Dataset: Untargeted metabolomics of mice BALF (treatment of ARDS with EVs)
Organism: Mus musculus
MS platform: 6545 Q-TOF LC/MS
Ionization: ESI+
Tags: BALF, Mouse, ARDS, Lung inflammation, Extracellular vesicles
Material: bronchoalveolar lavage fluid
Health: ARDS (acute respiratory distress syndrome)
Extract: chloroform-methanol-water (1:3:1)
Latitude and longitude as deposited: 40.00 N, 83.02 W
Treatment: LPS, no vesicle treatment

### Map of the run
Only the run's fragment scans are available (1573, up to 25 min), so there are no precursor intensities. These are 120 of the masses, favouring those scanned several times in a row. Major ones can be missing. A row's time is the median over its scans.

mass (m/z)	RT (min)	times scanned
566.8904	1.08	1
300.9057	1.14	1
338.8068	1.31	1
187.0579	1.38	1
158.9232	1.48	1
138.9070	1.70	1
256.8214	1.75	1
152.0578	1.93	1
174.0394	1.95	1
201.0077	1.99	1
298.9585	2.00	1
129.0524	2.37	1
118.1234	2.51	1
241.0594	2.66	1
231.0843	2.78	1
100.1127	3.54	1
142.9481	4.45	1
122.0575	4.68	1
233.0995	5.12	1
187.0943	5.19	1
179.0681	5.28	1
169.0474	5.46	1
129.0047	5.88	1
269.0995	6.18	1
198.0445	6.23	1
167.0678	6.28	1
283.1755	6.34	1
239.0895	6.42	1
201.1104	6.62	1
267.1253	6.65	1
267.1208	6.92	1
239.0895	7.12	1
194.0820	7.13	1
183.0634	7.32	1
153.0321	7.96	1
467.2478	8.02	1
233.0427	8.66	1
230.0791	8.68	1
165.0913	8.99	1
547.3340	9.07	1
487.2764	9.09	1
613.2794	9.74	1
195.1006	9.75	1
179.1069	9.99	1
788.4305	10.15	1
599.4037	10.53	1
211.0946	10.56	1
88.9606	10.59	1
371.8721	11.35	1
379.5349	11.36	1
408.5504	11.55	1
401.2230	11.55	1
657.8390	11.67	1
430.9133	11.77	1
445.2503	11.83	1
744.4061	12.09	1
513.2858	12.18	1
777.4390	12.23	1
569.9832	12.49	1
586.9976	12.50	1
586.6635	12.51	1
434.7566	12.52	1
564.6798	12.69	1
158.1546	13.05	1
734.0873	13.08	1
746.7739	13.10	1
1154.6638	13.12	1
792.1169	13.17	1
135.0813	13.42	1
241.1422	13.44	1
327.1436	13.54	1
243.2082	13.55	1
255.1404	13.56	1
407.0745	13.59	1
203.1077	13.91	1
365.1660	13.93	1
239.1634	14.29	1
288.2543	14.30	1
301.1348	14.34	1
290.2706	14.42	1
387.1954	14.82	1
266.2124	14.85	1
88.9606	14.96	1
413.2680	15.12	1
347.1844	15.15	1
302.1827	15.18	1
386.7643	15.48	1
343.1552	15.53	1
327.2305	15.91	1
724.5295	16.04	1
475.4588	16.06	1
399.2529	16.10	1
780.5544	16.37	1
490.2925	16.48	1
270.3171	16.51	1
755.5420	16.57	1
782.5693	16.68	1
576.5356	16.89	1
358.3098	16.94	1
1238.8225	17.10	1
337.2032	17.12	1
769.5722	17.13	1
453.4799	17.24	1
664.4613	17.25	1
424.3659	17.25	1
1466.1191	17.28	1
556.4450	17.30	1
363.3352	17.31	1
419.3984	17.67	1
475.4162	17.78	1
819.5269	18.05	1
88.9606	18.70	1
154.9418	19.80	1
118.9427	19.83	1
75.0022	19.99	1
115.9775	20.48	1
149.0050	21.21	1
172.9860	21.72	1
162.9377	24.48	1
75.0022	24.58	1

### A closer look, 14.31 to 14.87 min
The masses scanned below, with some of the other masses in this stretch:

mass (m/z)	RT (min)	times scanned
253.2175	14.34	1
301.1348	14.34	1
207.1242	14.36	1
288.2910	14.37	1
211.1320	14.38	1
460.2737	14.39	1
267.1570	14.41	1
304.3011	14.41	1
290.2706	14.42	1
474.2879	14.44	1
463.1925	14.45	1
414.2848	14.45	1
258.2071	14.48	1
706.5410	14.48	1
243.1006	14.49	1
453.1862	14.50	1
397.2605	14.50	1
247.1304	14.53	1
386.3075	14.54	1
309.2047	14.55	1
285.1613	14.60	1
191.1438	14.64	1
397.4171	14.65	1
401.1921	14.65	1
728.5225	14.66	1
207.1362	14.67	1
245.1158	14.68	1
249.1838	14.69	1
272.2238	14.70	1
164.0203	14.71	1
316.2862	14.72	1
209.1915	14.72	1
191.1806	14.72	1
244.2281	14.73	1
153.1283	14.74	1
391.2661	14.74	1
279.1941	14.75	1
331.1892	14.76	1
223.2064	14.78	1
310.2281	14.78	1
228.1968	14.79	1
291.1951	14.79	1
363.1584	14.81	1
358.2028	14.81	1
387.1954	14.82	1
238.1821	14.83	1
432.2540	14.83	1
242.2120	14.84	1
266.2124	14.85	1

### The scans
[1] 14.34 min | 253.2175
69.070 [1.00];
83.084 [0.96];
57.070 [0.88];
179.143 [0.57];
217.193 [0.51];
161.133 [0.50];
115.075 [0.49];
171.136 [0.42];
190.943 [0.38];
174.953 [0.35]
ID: Ion formula C16H29O2+; adduct and structure open.

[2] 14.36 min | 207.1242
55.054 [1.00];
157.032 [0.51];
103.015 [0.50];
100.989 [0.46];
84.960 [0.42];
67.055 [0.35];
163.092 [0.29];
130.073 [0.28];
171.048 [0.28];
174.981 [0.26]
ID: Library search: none. No formula scored well.

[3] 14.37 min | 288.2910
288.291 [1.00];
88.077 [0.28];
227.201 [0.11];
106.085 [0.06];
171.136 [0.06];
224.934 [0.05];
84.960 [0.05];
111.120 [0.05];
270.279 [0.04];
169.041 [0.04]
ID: Ion formula C17H38NO2+; adduct and structure open.

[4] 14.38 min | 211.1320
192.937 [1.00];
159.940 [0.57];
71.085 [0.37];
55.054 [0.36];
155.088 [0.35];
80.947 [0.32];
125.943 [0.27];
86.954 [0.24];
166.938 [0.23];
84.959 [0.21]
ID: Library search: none. No formula scored well.

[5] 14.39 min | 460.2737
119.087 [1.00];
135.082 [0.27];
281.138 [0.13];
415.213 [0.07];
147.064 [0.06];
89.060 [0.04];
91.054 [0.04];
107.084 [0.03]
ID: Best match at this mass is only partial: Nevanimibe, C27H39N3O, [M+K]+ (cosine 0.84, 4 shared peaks). No formula scored well.

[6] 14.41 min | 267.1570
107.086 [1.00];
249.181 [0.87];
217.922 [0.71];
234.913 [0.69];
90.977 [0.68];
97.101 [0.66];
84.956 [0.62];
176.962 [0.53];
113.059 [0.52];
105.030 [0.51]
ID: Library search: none. No formula scored well.

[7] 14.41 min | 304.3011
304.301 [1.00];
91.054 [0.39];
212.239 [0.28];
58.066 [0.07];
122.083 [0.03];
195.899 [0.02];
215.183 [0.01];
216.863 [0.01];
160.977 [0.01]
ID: [M]+ of C21H38N: Benzododecinium, CCCCCCCCCCCC[N+](C)(C)Cc1ccccc1, or an isomer much like it.
Peak assignments: 58.066 = C3H8N+; 91.054 = C7H7+; 212.239 = C14H30N+; 304.301 = C21H38N+ precursor

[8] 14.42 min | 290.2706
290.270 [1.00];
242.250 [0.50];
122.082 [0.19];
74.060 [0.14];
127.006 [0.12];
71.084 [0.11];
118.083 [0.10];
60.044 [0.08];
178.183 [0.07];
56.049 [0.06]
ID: [M+H]+ of C16H35NO3; a weak lead is N,N-bis(2-hydroxyethyl)dodecan-1-amine oxide, CCCCCCCCCCCC[N+]([O-])(CCO)CCO or something close to it. Class: Organonitrogen compounds. This scan alone may not settle the call.
Peak assignments: 56.049 = C3H6N+; 60.044 = C2H6NO+; 74.060 = C3H8NO+; 122.082 = C4H12NO3+; 242.250 = C15H32NO+; 290.270 = C16H36NO3+ precursor

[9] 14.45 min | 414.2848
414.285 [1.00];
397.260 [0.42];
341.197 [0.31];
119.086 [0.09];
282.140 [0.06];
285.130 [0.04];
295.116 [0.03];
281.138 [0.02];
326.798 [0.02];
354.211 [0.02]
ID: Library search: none. Tentative formulas, best first: C22H40NO6+ 0.64. The first would be C22H36O6 as [M+NH4]+. Assuming C22H40NO6+: fragment formulas: 397.260 C22H37O6+, 341.197 C18H29O6+, 119.086 C9H11+.

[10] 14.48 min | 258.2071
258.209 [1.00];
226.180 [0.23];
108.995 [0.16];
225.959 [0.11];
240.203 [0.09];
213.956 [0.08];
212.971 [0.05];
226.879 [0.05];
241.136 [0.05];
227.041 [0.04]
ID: C14H28NO3+; most likely C14H27NO3 as [M+H]+. No structure assigned.

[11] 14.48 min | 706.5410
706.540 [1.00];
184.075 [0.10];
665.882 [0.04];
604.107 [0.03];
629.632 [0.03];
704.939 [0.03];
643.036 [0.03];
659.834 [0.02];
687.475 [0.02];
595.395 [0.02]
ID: Lipid: PC 30:0 (C38H76NO8P, [M+H]+).

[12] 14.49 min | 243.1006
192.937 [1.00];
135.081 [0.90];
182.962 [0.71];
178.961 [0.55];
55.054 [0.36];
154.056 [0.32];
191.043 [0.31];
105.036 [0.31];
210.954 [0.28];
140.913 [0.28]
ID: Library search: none. No formula scored well.

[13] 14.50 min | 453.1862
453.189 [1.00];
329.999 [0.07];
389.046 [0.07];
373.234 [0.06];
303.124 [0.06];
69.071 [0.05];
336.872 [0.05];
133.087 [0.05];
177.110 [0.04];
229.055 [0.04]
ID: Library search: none. No formula scored well.

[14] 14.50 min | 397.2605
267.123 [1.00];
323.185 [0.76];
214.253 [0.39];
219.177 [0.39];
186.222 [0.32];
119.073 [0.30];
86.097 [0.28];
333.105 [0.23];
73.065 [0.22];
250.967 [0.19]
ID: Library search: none. Tentative formulas, best first: C23H33N4O2+ 0.09.

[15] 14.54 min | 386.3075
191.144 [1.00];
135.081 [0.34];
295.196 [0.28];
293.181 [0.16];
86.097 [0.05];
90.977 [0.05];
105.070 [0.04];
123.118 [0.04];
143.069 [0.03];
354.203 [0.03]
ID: [M+NH4]+ of C25H36O2; best candidate, uncertain: 2,2'-Methylenebis(6-tert-butyl-4-ethylphenol), CCc1cc(Cc2cc(CC)cc(C(C)(C)C)c2O)c(O)c(C(C)(C)C)c1. Class: Benzene and substituted derivatives.
Ranked candidates for C25H36O2 [M+NH4]+: 2,2'-Methylenebis(6-tert-butyl-4-ethylphenol), CCc1cc(Cc2cc(CC)cc(C(C)(C)C)c2O)c(O)c(C(C)(C)C)c1: 0.63; COc1c(Cc2cc(C)cc(C(C)(C)C)c2OC)cc(C)cc1C(C)(C)C: 0.16; not listed: 0.21
Peak assignments: 135.081 = C9H11O+; 191.144 = C13H19O+

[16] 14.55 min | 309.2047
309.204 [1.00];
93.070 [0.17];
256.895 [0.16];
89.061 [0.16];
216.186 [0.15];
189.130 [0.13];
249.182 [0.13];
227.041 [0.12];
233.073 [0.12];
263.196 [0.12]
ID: Best ion formula, uncertain: C16H30NaO4+. This ion alone may not settle the call.

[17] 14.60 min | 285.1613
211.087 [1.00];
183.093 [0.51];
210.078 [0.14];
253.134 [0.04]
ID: C17H21N2O2+; most likely C17H20N2O2 as [M+H]+. No structure assigned.
Peak assignments: 183.093 = C12H11N2+; 211.087 = C13H11N2O+; 253.134 = C16H17N2O+

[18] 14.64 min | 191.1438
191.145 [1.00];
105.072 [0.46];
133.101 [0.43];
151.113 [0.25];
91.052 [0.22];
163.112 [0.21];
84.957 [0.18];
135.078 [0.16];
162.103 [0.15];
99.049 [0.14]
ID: C13H19O+; most likely C13H18O as [M+H]+. No structure assigned.

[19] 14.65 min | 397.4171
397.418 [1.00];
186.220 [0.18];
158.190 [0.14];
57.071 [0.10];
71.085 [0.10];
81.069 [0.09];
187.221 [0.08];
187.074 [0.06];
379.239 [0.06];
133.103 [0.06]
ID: Best ion formula, uncertain: C25H53N2O+. This scan alone may not settle the call.

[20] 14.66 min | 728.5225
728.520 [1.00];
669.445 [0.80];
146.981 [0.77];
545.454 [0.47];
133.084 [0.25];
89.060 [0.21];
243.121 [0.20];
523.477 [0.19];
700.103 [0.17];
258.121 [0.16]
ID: Likely the lipid PC 30:0 (C38H76NO8P, [M+Na]+).
Peak assignments: 146.981 = C2H5NaO4P+; 669.445 = C35H67NaO8P+; 728.520 = C38H76NNaO8P+ precursor

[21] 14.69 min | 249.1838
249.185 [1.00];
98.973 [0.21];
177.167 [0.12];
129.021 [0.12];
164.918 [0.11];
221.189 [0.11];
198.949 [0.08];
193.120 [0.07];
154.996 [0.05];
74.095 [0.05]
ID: Best ion formula, uncertain: C16H25O2+. May be an in-source fragment.

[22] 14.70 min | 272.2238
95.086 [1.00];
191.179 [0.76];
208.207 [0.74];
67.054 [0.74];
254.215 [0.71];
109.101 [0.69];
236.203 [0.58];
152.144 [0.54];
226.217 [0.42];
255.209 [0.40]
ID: C15H30NO3+; most likely C15H29NO3 as [M+H]+. No structure assigned.
Peak assignments: 67.054 = C5H7+; 95.086 = C7H11+; 109.101 = C8H13+; 152.144 = C10H18N+; 191.179 = C14H23+; 208.207 = C14H26N+; 226.217 = C14H28NO+; 236.203 = C15H26NO+

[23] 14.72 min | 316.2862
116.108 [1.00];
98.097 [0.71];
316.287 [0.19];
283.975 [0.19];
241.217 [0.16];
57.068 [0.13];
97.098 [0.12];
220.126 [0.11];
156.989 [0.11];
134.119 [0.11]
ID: C18H38NO3+; most likely C18H37NO3 as [M+H]+. No structure assigned.
Peak assignments: 98.097 = C6H12N+; 116.108 = C6H14NO+; 134.119 = C6H16NO2+; 241.217 = C15H29O2+; 316.287 = C18H38NO3+ precursor

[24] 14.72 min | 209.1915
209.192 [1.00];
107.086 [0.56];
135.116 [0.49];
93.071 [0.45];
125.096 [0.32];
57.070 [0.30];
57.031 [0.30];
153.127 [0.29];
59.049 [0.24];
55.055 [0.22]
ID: C14H25O+; most likely C14H24O as [M+H]+. No structure assigned. This scan alone may not settle the call.
Peak assignments: 55.055 = C4H7+; 57.070 = C4H9+; 59.049 = C3H7O+; 107.086 = C8H11+; 125.096 = C8H13O+; 153.127 = C10H17O+; 209.192 = C14H25O+ precursor

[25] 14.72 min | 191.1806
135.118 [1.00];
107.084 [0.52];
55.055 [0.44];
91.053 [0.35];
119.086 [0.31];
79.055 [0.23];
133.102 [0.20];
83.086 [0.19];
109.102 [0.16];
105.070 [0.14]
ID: Ion formula C14H23+; adduct and structure open.
Peak assignments: 55.055 = C4H7+; 79.055 = C6H7+; 83.086 = C6H11+; 105.070 = C8H9+; 109.102 = C8H13+; 119.086 = C9H11+; 133.102 = C10H13+; 135.118 = C10H15+

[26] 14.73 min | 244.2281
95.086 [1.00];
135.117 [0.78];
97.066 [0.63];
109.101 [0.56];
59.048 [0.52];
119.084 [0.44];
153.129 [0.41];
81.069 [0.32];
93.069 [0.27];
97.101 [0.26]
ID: C14H30NO2+; most likely C14H26O2 as [M+NH4]+. No structure assigned.
Peak assignments: 59.048 = C3H7O+; 81.069 = C6H9+; 93.069 = C7H9+; 95.086 = C7H11+; 97.066 = C6H9O+; 97.101 = C7H13+; 109.101 = C8H13+

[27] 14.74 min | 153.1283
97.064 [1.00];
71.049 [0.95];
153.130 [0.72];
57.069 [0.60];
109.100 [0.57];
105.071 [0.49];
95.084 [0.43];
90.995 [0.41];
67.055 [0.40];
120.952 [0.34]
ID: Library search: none. Tentative formulas, best first: C10H17O+ 0.68. Assuming C10H17O+: assigned ions: 105.071 C8H9+, 97.064 C6H9O+, 71.049 C4H7O+, 67.055 C5H7+, 57.069 C4H9+. Neutral losses: C4H8 to 97.064.

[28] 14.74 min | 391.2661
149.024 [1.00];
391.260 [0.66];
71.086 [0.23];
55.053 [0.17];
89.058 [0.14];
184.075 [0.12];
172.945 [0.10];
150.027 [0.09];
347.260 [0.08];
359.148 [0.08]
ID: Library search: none. No formula scored well.

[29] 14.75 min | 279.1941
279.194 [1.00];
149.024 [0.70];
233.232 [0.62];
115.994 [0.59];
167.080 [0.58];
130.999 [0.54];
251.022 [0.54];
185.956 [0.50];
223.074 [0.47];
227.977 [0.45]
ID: Best ion formula, uncertain: C15H28NaO3+. This ion alone may not settle the call. Some main peaks are unassigned, so the spectrum may be mixed.

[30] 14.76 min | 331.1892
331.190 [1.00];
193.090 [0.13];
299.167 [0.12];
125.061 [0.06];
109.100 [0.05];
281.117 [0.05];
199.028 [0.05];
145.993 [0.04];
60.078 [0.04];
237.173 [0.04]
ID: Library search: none. No formula scored well.

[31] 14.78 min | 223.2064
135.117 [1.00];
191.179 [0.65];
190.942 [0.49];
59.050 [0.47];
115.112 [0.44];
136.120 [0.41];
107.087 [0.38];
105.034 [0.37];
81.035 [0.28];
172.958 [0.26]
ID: C15H27O+; most likely C15H26O as [M+H]+. No structure assigned.
Peak assignments: 59.050 = C3H7O+; 81.035 = C5H5O+; 107.087 = C8H11+; 115.112 = C7H15O+; 135.117 = C10H15+; 191.179 = C14H23+

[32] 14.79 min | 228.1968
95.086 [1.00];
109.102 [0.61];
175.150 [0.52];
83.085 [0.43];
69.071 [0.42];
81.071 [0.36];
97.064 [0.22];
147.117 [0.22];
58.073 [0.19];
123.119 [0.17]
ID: Ion formula C13H26NO2+; adduct and structure open. Class: Fatty Acyls.
Peak assignments: 69.071 = C5H9+; 81.071 = C6H9+; 83.085 = C6H11+; 95.086 = C7H11+; 97.064 = C6H9O+; 109.102 = C8H13+; 147.117 = C11H15+

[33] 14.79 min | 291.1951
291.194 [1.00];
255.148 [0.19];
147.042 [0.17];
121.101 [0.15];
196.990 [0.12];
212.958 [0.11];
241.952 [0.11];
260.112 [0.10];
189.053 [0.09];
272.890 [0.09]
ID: Best ion formula, uncertain: C16H28NaO3+. This ion alone may not settle the call.

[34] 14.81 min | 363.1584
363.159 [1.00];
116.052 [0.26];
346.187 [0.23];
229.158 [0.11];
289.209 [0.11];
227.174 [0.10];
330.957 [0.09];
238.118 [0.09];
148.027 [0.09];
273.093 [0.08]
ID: Ion formula C21H24NaO4+; adduct and structure open. This ion alone may not settle the call.

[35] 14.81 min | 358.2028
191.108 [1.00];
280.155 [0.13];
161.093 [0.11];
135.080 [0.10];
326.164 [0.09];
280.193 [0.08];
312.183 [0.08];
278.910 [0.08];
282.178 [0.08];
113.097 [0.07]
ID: [M+NH4]+ of C21H24O4; best candidate, uncertain: Bisphenol A diglycidyl ether, CC(C)(c1ccc(OCC2CO2)cc1)c1ccc(OCC2CO2)cc1.
Ranked candidates for C21H24O4 [M+NH4]+: Bisphenol A diglycidyl ether, CC(C)(c1ccc(OCC2CO2)cc1)c1ccc(OCC2CO2)cc1: 0.68; CC(C)(c1ccc(OCC2CO2)cc1)c1ccc(OC2COC2)cc1: 0.04; CC1(Oc2ccc(C(C)(C)c3ccc(OC4(C)CO4)cc3)cc2)CO1: 0.03; not listed: 0.25
Peak assignments: 113.097 = C7H13O+; 135.080 = C9H11O+; 191.108 = C12H15O2+; 280.155 = C15H22NO4+

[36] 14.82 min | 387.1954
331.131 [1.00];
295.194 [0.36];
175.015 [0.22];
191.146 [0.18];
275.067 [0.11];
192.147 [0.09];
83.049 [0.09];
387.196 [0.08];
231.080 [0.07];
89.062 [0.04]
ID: Best ion formula, uncertain: C21H27N2O5+. This scan alone may not settle the call.
Peak assignments: 83.049 = C5H7O+; 275.067 = C13H11N2O5+; 331.131 = C17H19N2O5+; 387.196 = C21H27N2O5+ precursor

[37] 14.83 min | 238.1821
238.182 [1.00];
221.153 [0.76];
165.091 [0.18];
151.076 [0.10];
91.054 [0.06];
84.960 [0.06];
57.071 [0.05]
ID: Ion formula C14H24NO2+; adduct and structure open.
Peak assignments: 57.071 = C4H9+; 91.054 = C7H7+; 151.076 = C9H11O2+; 165.091 = C10H13O2+; 221.153 = C14H21O2+; 238.182 = C14H24NO2+ precursor

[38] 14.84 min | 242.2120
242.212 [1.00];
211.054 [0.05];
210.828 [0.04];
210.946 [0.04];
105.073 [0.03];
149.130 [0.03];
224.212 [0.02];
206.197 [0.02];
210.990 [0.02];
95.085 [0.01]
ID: Ion formula C14H28NO2+; adduct and structure open. This scan alone may not settle the call.

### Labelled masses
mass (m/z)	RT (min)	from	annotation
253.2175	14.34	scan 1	probably C16H29O2+
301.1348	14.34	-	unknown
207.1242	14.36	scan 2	unknown
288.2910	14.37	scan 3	probably C17H38NO2+
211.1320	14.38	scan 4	unknown
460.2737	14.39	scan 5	unknown
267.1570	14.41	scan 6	unknown
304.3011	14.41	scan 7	Benzododecinium or an isomer, C21H38N [M]+, usually a lab contaminant
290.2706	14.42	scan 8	tentatively N,N-bis(2-hydroxyethyl)dodecan-1-amine oxide or an isomer, C16H35NO3 [M+H]+, usually a lab contaminant
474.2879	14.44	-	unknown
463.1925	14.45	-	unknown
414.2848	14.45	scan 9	unknown
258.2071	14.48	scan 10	probably C14H27NO3 [M+H]+
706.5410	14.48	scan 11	PC 30:0, C38H76NO8P [M+H]+
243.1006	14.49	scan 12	unknown
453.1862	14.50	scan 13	unknown
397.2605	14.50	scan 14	unknown
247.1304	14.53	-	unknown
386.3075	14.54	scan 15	tentatively 2,2'-Methylenebis(6-tert-butyl-4-ethylphenol), C25H36O2 [M+NH4]+, usually a lab contaminant
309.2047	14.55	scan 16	tentatively C16H30NaO4+
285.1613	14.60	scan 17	probably C17H20N2O2 [M+H]+
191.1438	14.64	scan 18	probably C13H18O [M+H]+
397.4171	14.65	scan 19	tentatively C25H53N2O+
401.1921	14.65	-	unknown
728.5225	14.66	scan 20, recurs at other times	likely PC 30:0, C38H76NO8P [M+Na]+ (perhaps background, or a peak's tail)
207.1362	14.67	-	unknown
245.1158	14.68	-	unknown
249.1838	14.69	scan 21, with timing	tentatively C16H25O2+, though it may just be [M+Na]+ of the molecule that gives 244.2281 (C14H26O2)
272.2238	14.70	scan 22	probably C15H29NO3 [M+H]+
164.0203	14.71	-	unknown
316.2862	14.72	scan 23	probably C18H37NO3 [M+H]+
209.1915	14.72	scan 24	probably C14H24O [M+H]+
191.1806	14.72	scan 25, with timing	probably [M+H-2H2O]+ of the molecule that gives 244.2281 (C14H26O2)
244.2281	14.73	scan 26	probably C14H26O2 [M+NH4]+
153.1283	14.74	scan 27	unknown
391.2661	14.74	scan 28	unknown
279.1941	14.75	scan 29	tentatively C15H28NaO3+ (the spectrum may be mixed)
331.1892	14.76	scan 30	unknown
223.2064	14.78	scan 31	probably C15H26O [M+H]+
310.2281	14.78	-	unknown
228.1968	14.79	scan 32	C13H26NO2+
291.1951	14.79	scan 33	tentatively C16H28NaO3+
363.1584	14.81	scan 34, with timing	probably [M+Na]+ of the molecule that gives 358.2028 (tentatively Bisphenol A diglycidyl ether), usually a lab contaminant
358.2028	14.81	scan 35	tentatively Bisphenol A diglycidyl ether, C21H24O4 [M+NH4]+, usually a lab contaminant
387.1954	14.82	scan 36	tentatively C21H27N2O5+
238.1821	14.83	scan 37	C14H24NO2+
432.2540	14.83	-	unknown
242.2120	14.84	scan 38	probably C14H28NO2+
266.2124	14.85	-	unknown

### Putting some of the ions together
- At 14.73 min, 2 masses probably come from one molecule, C14H26O2: 244.2281 [M+NH4]+ and 191.1806 [M+H-2H2O]+.
- At 14.81 min, 2 masses probably come from one molecule, tentatively Bisphenol A diglycidyl ether (C21H24O4), usually a lab contaminant: 358.2028 [M+NH4]+ and 363.1584 [M+Na]+.